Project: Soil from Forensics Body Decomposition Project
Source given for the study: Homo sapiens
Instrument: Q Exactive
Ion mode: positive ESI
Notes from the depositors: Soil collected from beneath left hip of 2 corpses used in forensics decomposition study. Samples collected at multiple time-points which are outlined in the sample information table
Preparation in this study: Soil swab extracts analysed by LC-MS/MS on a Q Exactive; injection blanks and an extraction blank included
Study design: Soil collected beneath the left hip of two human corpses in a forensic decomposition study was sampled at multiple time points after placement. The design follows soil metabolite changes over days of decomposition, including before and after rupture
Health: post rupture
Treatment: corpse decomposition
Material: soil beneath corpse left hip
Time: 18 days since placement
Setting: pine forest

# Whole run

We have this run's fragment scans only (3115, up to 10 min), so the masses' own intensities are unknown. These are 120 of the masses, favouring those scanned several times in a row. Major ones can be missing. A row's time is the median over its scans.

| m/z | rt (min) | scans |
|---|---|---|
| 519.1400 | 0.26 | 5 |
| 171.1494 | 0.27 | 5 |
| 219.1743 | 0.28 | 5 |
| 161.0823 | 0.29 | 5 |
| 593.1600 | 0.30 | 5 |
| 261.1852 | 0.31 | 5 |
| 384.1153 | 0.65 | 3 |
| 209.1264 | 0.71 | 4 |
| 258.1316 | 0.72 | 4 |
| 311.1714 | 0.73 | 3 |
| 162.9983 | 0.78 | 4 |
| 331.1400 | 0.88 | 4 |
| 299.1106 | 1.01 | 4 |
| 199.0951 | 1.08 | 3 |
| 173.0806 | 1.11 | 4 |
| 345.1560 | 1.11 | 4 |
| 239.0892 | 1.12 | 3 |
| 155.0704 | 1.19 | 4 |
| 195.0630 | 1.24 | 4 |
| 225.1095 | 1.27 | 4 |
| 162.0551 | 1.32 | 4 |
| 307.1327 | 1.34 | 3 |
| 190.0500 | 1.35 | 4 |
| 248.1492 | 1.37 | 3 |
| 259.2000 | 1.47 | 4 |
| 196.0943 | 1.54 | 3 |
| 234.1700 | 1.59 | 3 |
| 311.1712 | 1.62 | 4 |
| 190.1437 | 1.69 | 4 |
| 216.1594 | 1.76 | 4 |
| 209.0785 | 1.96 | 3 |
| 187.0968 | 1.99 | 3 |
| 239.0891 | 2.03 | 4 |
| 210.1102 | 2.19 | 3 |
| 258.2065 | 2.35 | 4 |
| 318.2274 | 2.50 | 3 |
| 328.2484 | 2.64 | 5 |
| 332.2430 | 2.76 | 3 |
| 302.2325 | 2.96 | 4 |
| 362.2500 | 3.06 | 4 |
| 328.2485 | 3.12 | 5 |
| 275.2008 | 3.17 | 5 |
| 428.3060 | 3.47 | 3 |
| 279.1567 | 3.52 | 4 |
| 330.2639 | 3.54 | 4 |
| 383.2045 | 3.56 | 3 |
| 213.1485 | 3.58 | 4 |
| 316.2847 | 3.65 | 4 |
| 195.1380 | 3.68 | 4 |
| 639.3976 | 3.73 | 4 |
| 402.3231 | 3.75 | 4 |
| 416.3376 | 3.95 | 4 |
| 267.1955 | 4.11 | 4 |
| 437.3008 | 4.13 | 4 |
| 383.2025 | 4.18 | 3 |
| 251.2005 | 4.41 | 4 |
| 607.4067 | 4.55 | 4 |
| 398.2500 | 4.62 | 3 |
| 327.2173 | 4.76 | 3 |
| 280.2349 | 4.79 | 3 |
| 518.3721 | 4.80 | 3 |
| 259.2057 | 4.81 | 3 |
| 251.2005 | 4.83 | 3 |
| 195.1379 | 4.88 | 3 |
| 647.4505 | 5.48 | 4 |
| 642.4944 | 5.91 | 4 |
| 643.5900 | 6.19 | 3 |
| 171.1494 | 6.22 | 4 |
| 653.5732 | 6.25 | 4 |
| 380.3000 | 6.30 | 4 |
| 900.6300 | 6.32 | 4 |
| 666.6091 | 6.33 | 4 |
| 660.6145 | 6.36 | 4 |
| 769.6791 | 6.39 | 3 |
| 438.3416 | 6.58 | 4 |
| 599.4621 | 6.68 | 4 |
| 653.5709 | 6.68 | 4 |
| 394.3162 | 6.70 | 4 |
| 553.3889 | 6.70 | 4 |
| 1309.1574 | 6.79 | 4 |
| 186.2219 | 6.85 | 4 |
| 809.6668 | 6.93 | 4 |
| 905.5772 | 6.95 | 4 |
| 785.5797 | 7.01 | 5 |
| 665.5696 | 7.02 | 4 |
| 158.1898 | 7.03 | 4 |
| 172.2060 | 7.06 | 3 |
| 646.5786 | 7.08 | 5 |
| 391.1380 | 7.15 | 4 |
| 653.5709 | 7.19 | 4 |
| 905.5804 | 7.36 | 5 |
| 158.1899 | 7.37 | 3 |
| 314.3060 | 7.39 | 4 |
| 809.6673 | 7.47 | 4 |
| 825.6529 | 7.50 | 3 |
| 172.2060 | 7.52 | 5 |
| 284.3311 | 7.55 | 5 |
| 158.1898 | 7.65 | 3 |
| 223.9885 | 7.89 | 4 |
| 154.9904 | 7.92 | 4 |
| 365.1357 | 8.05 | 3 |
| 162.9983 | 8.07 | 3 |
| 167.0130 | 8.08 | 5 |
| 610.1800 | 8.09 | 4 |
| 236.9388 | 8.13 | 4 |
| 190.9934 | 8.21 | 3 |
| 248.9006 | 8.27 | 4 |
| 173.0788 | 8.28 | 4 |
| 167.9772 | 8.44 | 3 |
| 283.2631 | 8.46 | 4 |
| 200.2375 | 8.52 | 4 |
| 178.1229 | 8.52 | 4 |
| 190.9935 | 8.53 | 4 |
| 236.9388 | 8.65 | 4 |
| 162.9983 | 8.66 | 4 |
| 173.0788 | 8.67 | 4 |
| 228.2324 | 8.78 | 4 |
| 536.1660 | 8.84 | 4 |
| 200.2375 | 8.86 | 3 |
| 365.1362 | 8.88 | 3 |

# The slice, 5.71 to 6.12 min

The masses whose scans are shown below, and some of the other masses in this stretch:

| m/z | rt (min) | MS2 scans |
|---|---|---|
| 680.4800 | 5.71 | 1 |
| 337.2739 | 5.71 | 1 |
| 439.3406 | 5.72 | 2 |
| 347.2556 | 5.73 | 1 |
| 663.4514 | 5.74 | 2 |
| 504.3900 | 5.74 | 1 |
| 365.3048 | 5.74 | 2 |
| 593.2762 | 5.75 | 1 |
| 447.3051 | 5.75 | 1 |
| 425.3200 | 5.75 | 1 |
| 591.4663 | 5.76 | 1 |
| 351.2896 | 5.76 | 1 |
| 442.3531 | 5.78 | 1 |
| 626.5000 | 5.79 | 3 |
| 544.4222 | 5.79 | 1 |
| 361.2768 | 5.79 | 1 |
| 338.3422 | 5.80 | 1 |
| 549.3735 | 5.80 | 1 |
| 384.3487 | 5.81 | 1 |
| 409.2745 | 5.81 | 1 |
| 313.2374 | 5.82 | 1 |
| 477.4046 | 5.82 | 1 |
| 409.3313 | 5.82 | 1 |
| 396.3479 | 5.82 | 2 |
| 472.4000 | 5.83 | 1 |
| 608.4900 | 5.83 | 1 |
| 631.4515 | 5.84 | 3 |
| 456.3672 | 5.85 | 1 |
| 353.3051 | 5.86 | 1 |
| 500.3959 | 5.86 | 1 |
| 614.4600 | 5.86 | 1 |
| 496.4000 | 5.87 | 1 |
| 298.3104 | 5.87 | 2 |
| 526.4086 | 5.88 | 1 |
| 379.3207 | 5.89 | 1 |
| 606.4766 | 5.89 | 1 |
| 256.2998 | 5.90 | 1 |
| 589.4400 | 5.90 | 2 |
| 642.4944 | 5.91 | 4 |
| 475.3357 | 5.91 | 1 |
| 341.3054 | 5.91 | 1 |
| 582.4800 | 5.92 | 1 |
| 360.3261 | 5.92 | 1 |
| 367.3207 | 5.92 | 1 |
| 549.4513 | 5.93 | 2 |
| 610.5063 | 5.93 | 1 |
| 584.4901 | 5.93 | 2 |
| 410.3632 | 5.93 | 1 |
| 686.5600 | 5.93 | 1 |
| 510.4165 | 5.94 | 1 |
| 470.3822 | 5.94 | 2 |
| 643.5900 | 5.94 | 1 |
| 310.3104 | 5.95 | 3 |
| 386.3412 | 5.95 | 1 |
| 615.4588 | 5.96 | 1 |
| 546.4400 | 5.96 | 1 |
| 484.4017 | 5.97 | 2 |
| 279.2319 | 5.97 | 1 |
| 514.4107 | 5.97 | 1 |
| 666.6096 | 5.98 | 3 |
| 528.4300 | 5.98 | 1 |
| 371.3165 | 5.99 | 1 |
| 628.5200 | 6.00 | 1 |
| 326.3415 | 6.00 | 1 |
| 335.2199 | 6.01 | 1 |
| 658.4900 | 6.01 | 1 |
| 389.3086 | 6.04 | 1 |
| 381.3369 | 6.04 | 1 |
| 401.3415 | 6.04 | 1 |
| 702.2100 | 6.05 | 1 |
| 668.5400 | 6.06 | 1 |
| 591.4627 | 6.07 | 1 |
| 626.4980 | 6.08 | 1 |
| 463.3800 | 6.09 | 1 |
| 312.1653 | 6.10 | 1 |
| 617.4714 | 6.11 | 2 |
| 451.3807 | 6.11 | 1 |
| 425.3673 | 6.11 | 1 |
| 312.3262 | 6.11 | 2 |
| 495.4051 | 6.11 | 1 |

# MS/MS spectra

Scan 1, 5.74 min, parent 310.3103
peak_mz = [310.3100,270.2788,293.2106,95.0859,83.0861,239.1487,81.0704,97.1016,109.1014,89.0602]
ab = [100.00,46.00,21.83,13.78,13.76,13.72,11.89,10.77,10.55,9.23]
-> Ion formula probably C20H40NO+. Confidence 0.79.
Peak formulas, by exact mass: 310.3100: C20H40NO+ precursor; 270.2788: C17H36NO+ (loss of C3H4); 109.1014: C8H13+; 97.1016: C7H13+; 95.0859: C7H11+; 83.0861: C6H11+; 81.0704: C6H9+

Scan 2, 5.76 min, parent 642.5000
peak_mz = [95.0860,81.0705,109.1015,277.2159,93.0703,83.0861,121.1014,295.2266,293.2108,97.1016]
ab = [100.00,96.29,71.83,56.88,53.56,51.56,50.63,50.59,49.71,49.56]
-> Small ions: 109.1015 C8H13+, 97.1016 C7H13+, 95.0860 C7H11+, 93.0703 C7H9+, 83.0861 C6H11+, 81.0705 C6H9+.

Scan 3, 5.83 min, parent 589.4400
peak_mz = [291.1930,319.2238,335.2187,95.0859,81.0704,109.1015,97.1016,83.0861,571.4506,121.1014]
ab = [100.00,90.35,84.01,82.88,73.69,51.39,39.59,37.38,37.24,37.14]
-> Small ions: 109.1015 C8H13+, 97.1016 C7H13+, 95.0859 C7H11+, 83.0861 C6H11+, 81.0704 C6H9+.

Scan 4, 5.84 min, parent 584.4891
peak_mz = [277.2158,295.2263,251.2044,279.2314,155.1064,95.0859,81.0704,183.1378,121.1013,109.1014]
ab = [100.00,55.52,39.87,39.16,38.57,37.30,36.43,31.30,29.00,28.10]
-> Ion formula probably C34H66NO6+. Confidence 0.54.
Peak formulas, by exact mass: 295.2263: C18H31O3+; 279.2314: C18H31O2+; 277.2158: C18H29O2+; 183.1378: C11H19O2+; 155.1064: C9H15O2+; 109.1014: C8H13+; 95.0859: C7H11+; 81.0704: C6H9+

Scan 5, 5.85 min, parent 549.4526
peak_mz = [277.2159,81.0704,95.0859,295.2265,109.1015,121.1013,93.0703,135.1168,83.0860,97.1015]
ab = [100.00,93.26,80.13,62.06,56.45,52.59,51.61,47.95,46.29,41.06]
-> Ranked ion formulas (unconfirmed): C34H61O5+, score 0.75. Under C34H61O5+: assigned ions: 295.2265 C18H31O3+, 277.2159 C18H29O2+, 109.1015 C8H13+, 97.1015 C7H13+, 95.0859 C7H11+, 93.0703 C7H9+, 83.0860 C6H11+, 81.0704 C6H9+. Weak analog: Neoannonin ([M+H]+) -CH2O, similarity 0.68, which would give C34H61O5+.

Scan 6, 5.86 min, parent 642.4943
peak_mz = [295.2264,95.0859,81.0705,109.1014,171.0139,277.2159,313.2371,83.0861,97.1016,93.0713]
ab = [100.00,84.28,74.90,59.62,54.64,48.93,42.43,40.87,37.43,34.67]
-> Ion formula probably C36H68NO8+. Confidence 0.81.
Peak formulas, by exact mass: 313.2371: C18H33O4+; 295.2264: C18H31O3+; 277.2159: C18H29O2+; 109.1014: C8H13+; 97.1016: C7H13+; 95.0859: C7H11+; 83.0861: C6H11+; 81.0705: C6H9+

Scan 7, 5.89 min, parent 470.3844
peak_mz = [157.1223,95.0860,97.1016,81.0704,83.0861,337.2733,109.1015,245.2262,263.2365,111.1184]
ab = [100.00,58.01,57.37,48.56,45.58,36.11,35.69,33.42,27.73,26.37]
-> Ranked ion formulas (unconfirmed): C27H52NO5+, score 0.84. Under C27H52NO5+: fragments: 337.2733 C21H37O3+, 263.2365 C18H31O+, 245.2262 C18H29+, 157.1223 C9H17O2+, 109.1015 C8H13+, 97.1016 C7H13+, 95.0860 C7H11+, 83.0861 C6H11+, 81.0704 C6H9+.

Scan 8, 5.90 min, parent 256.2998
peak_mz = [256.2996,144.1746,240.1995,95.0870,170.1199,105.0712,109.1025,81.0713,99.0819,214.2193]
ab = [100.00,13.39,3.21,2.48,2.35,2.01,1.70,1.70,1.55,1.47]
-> Ion formula probably C17H38N+.

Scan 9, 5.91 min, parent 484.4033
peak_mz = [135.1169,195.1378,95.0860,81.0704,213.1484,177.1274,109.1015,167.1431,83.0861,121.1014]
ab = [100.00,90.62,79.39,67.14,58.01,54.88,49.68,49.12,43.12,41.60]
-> Small ions: 109.1015 C8H13+, 95.0860 C7H11+, 83.0861 C6H11+, 81.0704 C6H9+.

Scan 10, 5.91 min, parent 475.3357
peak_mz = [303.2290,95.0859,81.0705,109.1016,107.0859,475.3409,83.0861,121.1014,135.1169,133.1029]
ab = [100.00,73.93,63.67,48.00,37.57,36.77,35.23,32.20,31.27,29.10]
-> Small ions: 109.1016 C8H13+, 107.0859 C8H11+, 95.0859 C7H11+, 83.0861 C6H11+, 81.0705 C6H9+.

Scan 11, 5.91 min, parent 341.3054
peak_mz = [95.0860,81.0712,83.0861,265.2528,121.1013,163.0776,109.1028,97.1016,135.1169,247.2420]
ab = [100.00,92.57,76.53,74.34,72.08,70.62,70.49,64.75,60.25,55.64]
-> Ion formula C21H41O3+; adduct and structure open.

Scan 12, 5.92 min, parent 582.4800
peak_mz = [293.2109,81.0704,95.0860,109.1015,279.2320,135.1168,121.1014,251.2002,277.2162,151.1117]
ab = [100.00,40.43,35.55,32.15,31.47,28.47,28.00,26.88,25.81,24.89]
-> Small ions: 151.1117 C10H15O+, 109.1015 C8H13+, 95.0860 C7H11+, 81.0704 C6H9+.

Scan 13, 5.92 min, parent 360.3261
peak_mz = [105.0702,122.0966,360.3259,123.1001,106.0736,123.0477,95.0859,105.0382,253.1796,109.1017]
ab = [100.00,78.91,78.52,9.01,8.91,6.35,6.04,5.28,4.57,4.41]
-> C24H42NO+; most likely C24H41NO as [M+H]+. No structure assigned. Confidence 0.97.
Peak formulas, by exact mass: 360.3259: C24H42NO+ precursor; 122.0966: C8H12N+; 109.1017: C8H13+; 105.0702: C8H9+; 95.0859: C7H11+

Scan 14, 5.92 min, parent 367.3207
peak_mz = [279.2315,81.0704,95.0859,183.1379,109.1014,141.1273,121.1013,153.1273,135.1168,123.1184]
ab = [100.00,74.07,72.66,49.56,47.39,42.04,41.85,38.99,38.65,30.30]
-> C23H43O3+; most likely C23H42O3 as [M+H]+. No structure assigned. Confidence 0.84.
Peak formulas, by exact mass: 279.2315: C18H31O2+ (loss of C5H12O); 183.1379: C11H19O2+; 153.1273: C10H17O+; 141.1273: C9H17O+; 109.1014: C8H13+; 95.0859: C7H11+; 81.0704: C6H9+

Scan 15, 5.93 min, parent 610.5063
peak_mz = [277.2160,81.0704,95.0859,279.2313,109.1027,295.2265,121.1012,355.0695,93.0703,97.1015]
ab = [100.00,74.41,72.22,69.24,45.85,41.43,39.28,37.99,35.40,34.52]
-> C36H68NO6+; most likely C36H64O6 as [M+NH4]+. No structure assigned. Confidence 0.96.
Peak formulas, by exact mass: 295.2265: C18H31O3+; 279.2313: C18H31O2+; 277.2160: C18H29O2+; 97.1015: C7H13+; 95.0859: C7H11+; 93.0703: C7H9+; 81.0704: C6H9+

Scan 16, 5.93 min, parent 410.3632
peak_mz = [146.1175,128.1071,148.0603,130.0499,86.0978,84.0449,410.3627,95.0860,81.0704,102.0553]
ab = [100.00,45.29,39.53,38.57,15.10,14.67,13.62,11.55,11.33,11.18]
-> Small ions: 130.0499 C5H8NO3+, 128.1071 C7H14NO+, 102.0553 C4H8NO2+, 95.0860 C7H11+, 84.0449 C4H6NO+, 81.0704 C6H9+.

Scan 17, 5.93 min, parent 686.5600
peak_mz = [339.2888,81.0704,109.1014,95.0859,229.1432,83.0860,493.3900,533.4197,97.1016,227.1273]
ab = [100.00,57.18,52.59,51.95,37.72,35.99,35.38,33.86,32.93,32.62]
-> Ion formula probably C39H76NO8+.
Peak formulas, by exact mass: 339.2888: C21H39O3+; 229.1432: C12H21O4+; 227.1273: C12H19O4+; 109.1014: C8H13+; 97.1016: C7H13+; 95.0859: C7H11+; 83.0860: C6H11+; 81.0704: C6H9+

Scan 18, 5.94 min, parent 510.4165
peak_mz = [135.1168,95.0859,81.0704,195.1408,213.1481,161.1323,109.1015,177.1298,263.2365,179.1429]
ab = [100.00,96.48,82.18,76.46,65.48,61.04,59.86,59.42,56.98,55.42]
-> Small ions: 161.1323 C12H17+, 109.1015 C8H13+, 95.0859 C7H11+, 81.0704 C6H9+.

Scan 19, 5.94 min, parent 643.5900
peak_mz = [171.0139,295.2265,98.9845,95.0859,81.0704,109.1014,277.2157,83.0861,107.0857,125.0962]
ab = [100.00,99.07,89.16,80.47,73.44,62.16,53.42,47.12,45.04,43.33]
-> Small ions: 109.1014 C8H13+, 107.0857 C8H11+, 95.0859 C7H11+, 83.0861 C6H11+, 81.0704 C6H9+.

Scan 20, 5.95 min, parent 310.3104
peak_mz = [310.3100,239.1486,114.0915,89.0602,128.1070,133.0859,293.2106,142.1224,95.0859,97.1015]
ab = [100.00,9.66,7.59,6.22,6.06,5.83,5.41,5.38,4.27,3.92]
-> Ion formula C20H40NO+; adduct and structure open. Confidence 1.00.
Peak formulas, by exact mass: 310.3100: C20H40NO+ precursor; 142.1224: C8H16NO+; 128.1070: C7H14NO+; 114.0915: C6H12NO+; 97.1015: C7H13+; 95.0859: C7H11+

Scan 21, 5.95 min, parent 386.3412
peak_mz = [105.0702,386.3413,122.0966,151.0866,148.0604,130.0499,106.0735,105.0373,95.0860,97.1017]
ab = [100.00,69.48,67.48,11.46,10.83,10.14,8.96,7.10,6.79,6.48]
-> Tentatively the lipid FA 18:1 amide of phenethylamine (C26H43NO, [M+H]+). Confidence 0.51.
Peak formulas, by exact mass: 386.3413: C26H44NO+ precursor; 122.0966: C8H12N+; 105.0702: C8H9+; 97.1017: C7H13+; 95.0860: C7H11+

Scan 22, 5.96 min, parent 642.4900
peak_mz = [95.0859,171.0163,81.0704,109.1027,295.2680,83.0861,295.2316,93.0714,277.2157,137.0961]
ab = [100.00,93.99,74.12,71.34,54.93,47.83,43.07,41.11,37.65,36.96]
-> Ion formula probably C36H68NO8+. Confidence 0.69.
Peak formulas, by exact mass: 277.2157: C18H29O2+; 171.0163: C6H5NO5+•; 137.0961: C9H13O+; 95.0859: C7H11+; 83.0861: C6H11+; 81.0704: C6H9+

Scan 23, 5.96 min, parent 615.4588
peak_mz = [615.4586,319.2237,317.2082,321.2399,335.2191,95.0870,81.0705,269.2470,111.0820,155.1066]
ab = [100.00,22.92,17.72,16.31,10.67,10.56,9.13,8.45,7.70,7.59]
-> Ion formula probably C36H64NaO6+. Confidence 0.80.
Peak formulas, by exact mass: 615.4586: C36H64NaO6+ precursor; 335.2191: C18H32NaO4+; 321.2399: C18H34NaO3+; 319.2237: C18H32NaO3+; 317.2082: C18H30NaO3+; 269.2470: C17H33O2+; 155.1066: C9H15O2+; 81.0705: C6H9+

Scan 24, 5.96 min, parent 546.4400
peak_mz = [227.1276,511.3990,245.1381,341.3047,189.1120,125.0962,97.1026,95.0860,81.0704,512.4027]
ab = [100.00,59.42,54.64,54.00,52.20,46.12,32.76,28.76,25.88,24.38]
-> Small ions: 95.0860 C7H11+, 81.0704 C6H9+.

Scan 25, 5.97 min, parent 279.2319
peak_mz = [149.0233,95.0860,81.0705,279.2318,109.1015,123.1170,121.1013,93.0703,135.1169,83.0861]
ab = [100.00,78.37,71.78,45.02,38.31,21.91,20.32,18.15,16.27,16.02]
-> Ion formula C18H31O2+; adduct and structure open. Confidence 1.00.
Peak formulas, by exact mass: 279.2318: C18H31O2+ precursor; 123.1170: C9H15+; 109.1015: C8H13+; 95.0860: C7H11+; 93.0703: C7H9+; 83.0861: C6H11+; 81.0705: C6H9+

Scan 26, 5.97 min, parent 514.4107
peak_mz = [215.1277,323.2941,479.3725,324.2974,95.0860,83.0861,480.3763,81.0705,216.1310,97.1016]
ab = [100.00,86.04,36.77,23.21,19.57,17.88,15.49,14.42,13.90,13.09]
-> C29H56NO6+; most likely C29H52O6 as [M+NH4]+. No structure assigned. Confidence 1.00. Likely class: Fatty Acyls.
Peak formulas, by exact mass: 479.3725: C29H51O5+ (loss of H2O + NH3); 323.2941: C21H39O2+; 215.1277: C11H19O4+; 97.1016: C7H13+; 95.0860: C7H11+; 83.0861: C6H11+; 81.0705: C6H9+

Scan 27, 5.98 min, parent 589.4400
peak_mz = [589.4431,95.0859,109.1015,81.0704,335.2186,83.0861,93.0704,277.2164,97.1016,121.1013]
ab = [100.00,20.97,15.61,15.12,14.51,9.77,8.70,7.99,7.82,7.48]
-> Small ions: 109.1015 C8H13+, 97.1016 C7H13+, 95.0859 C7H11+, 93.0704 C7H9+, 83.0861 C6H11+, 81.0704 C6H9+.

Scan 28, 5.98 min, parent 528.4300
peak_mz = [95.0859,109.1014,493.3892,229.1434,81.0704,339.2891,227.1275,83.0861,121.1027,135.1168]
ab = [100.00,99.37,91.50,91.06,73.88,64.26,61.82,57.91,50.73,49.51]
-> Small ions: 109.1014 C8H13+, 95.0859 C7H11+, 83.0861 C6H11+, 81.0704 C6H9+.

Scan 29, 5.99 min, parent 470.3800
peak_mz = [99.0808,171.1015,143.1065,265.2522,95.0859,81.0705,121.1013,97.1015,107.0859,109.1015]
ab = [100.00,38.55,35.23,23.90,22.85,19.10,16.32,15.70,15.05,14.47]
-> Small ions: 109.1015 C8H13+, 107.0859 C8H11+, 99.0808 C6H11O+, 97.1015 C7H13+, 95.0859 C7H11+, 81.0705 C6H9+.

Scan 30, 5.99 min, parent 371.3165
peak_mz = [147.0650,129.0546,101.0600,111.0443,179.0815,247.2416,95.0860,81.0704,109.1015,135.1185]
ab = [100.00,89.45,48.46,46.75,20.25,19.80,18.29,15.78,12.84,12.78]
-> Ion formula C22H43O4+; adduct and structure open. Confidence 0.97.
Peak formulas, by exact mass: 147.0650: C6H11O4+; 129.0546: C6H9O3+; 111.0443: C6H7O2+; 109.1015: C8H13+; 101.0600: C5H9O2+; 95.0860: C7H11+; 81.0704: C6H9+

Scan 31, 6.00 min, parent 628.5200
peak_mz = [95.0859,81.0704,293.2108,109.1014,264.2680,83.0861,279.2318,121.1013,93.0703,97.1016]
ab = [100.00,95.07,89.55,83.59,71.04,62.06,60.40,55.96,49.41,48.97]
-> Small ions: 109.1014 C8H13+, 97.1016 C7H13+, 95.0859 C7H11+, 93.0703 C7H9+, 83.0861 C6H11+, 81.0704 C6H9+.

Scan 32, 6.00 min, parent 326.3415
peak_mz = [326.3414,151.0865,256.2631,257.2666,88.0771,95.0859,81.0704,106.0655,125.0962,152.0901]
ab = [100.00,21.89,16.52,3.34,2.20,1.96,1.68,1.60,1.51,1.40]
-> Ion formula C21H44NO+; adduct and structure open. This scan alone may not settle the call.

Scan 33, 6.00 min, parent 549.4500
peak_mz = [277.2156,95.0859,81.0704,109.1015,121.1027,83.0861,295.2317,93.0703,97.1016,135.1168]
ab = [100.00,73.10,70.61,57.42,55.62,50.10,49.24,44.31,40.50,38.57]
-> Formula only (level 4): C34H60O5, [M+H]+.
Peak formulas, by exact mass: 277.2156: C18H29O2+; 109.1015: C8H13+; 97.1016: C7H13+; 95.0859: C7H11+; 93.0703: C7H9+; 83.0861: C6H11+; 81.0704: C6H9+

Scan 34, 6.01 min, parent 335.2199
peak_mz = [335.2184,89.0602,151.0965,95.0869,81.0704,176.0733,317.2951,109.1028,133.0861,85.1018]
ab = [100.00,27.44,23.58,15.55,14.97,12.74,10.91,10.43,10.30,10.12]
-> Small ions: 89.0602 C4H9O2+, 85.1018 C6H13+, 81.0704 C6H9+.

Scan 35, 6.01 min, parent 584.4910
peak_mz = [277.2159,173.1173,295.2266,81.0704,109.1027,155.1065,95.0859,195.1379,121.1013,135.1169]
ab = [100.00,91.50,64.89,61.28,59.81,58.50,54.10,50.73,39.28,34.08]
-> Ion formula probably C34H66NO6+. Confidence 0.54.
Peak formulas, by exact mass: 295.2266: C18H31O3+; 277.2159: C18H29O2+; 195.1379: C12H19O2+; 173.1173: C9H17O3+; 155.1065: C9H15O2+; 95.0859: C7H11+; 81.0704: C6H9+

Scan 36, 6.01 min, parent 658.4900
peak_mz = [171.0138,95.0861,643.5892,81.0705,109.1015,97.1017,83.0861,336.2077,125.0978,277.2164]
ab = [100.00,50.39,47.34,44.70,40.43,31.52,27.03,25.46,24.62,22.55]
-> Ion formula probably C36H68NO9+.
Peak formulas, by exact mass: 336.2077: C23H28O2+•; 277.2164: C18H29O2+; 109.1015: C8H13+; 97.1017: C7H13+; 95.0861: C7H11+; 83.0861: C6H11+; 81.0705: C6H9+

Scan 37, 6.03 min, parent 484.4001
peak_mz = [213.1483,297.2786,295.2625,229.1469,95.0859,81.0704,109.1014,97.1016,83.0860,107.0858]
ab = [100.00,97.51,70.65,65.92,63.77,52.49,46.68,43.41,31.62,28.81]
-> Ion formula probably C28H54NO5+. Confidence 0.88.
Peak formulas, by exact mass: 297.2786: C19H37O2+; 295.2625: C19H35O2+; 229.1469: C15H19NO+•; 213.1483: C12H21O3+; 109.1014: C8H13+; 107.0858: C8H11+; 97.1016: C7H13+; 95.0859: C7H11+; 83.0860: C6H11+; 81.0704: C6H9+

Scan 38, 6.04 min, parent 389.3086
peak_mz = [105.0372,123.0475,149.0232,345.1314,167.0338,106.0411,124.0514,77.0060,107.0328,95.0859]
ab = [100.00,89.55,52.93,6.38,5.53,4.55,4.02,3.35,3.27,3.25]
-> Ranked ion formulas (unconfirmed): C22H45O3S+, score 0.44.

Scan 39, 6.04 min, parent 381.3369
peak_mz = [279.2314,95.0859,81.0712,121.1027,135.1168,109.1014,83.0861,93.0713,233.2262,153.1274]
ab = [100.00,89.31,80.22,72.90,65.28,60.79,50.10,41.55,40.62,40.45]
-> Ion formula probably C24H45O3+. The call may need more than this one scan. Confidence 0.59.
Peak formulas, by exact mass: 279.2314: C18H31O2+; 233.2262: C17H29+; 153.1274: C10H17O+; 109.1014: C8H13+; 95.0859: C7H11+; 83.0861: C6H11+

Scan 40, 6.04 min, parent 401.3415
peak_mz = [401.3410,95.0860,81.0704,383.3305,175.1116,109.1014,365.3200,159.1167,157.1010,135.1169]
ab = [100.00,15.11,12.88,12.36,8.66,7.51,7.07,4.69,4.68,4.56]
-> Neutral formula C27H44O2 ([M+H]+); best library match 7-Oxocholesterol, SMILES CC(C)CCCC(C)C1CCC2C3C(=O)C=C4CC(O)CCC4(C)C3CCC12C. The isomer Calcidiol (C=C1CCC(O)CC1=CC=C1CCCC2(C)C1CCC2C(C)CCCC(C)(C)O) fits about as well. (Steroids and steroid derivatives).
Peak formulas, by exact mass: 401.3410: C27H45O2+ precursor; 383.3305: C27H43O+ (loss of H2O); 365.3200: C27H41+ (loss of 2 H2O); 175.1116: C12H15O+; 159.1167: C12H15+; 157.1010: C12H13+; 109.1014: C8H13+; 95.0860: C7H11+; 81.0704: C6H9+

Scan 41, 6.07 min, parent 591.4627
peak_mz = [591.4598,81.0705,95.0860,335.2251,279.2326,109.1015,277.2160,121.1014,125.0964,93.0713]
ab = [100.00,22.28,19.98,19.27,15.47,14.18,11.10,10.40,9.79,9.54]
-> Small ions: 109.1015 C8H13+, 95.0860 C7H11+, 81.0705 C6H9+.

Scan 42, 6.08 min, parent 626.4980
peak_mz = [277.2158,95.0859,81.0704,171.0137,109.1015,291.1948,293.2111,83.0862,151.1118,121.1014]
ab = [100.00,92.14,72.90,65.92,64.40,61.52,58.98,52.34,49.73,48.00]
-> Ranked ion formulas (unconfirmed): C36H68NO7+, score 0.69. Under C36H68NO7+: fragment formulas: 293.2111 C18H29O3+, 291.1948 C18H27O3+, 277.2158 C18H29O2+, 151.1118 C10H15O+, 109.1015 C8H13+, 95.0859 C7H11+, 83.0862 C6H11+, 81.0704 C6H9+.

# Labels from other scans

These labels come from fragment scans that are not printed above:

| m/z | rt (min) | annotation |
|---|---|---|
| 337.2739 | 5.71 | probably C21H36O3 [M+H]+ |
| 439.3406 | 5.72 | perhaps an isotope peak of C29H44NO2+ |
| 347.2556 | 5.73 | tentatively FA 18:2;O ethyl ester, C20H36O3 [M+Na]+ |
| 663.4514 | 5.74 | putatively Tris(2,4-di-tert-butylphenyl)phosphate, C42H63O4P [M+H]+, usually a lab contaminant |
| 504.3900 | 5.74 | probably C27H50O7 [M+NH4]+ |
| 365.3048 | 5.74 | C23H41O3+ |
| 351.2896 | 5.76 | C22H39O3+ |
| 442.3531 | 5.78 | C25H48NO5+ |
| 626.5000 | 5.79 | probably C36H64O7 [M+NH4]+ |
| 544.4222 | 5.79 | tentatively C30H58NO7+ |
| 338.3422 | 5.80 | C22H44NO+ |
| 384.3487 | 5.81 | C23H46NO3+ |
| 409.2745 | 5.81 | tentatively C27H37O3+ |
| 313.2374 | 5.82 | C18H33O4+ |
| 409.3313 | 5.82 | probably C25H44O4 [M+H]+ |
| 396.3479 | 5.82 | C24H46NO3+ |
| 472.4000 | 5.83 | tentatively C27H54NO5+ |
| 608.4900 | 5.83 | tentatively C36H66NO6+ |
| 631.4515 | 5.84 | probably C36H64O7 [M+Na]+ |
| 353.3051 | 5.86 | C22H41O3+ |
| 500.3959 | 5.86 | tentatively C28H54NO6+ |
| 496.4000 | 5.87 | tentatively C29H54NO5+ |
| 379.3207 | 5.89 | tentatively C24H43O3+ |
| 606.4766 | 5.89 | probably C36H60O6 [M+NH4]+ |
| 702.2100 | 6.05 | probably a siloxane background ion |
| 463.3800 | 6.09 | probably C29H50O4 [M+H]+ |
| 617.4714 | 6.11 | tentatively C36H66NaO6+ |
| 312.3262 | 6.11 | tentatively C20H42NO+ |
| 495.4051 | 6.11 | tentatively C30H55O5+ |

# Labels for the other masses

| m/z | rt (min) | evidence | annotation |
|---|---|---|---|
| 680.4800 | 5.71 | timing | probably [M+NH4]+ of the molecule that gives 663.4514 (putatively Tris(2,4-di-tert-butylphenyl)phosphate), usually a lab contaminant |
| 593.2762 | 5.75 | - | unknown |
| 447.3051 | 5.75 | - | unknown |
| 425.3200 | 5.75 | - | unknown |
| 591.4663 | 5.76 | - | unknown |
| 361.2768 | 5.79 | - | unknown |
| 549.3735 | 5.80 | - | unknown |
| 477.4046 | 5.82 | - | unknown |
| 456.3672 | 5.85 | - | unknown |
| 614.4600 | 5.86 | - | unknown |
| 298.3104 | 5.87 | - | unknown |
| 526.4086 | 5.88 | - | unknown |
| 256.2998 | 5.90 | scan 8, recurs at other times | tentatively C17H38N+ (perhaps background, or a peak's tail) |
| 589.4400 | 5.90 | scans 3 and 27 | unknown |
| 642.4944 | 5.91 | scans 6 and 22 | tentatively C36H68NO8+ |
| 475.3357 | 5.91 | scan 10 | unknown |
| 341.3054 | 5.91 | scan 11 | probably C21H41O3+ |
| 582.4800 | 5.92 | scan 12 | unknown |
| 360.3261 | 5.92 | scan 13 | probably C24H41NO [M+H]+ |
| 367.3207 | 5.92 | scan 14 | probably C23H42O3 [M+H]+ |
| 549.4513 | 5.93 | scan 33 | probably C34H60O5 [M+H]+ |
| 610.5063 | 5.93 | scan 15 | probably C36H64O6 [M+NH4]+ |
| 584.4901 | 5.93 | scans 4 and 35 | tentatively C34H66NO6+ |
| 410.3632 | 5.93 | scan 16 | unknown |
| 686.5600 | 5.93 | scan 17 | tentatively C39H76NO8+ |
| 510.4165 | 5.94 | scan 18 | unknown |
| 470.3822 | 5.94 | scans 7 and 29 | unknown |
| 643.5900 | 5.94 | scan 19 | unknown |
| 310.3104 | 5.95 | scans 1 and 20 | tentatively C20H40NO+ |
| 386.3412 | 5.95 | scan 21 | tentatively FA 18:1 amide of phenethylamine, C26H43NO [M+H]+ |
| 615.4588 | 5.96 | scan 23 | tentatively C36H64NaO6+ |
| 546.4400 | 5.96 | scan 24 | unknown |
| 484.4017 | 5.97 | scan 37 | tentatively C28H54NO5+ |
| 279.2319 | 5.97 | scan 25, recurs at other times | C18H31O2+ (perhaps background, or a peak's tail) |
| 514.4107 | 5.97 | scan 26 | probably C29H52O6 [M+NH4]+ |
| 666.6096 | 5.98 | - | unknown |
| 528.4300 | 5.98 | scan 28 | unknown |
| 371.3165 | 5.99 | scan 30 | C22H43O4+ |
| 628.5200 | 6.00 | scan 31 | unknown |
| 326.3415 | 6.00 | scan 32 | probably C21H44NO+ |
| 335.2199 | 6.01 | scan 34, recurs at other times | unknown (perhaps background, or a peak's tail) |
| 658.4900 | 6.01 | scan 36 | tentatively C36H68NO9+ |
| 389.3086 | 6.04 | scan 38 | unknown |
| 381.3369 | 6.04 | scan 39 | tentatively C24H45O3+ |
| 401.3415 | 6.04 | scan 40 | putatively 7-Oxocholesterol or an isomer, C27H44O2 [M+H]+ |
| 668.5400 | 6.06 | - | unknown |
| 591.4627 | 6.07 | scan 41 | unknown |
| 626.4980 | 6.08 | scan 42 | unknown |
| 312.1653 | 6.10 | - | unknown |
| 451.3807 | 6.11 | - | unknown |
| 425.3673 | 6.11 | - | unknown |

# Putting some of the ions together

- At 5.74 min, 2 masses probably come from one molecule, putatively Tris(2,4-di-tert-butylphenyl)phosphate (C42H63O4P), usually a lab contaminant: 663.4514 [M+H]+ and 680.4800 [M+NH4]+.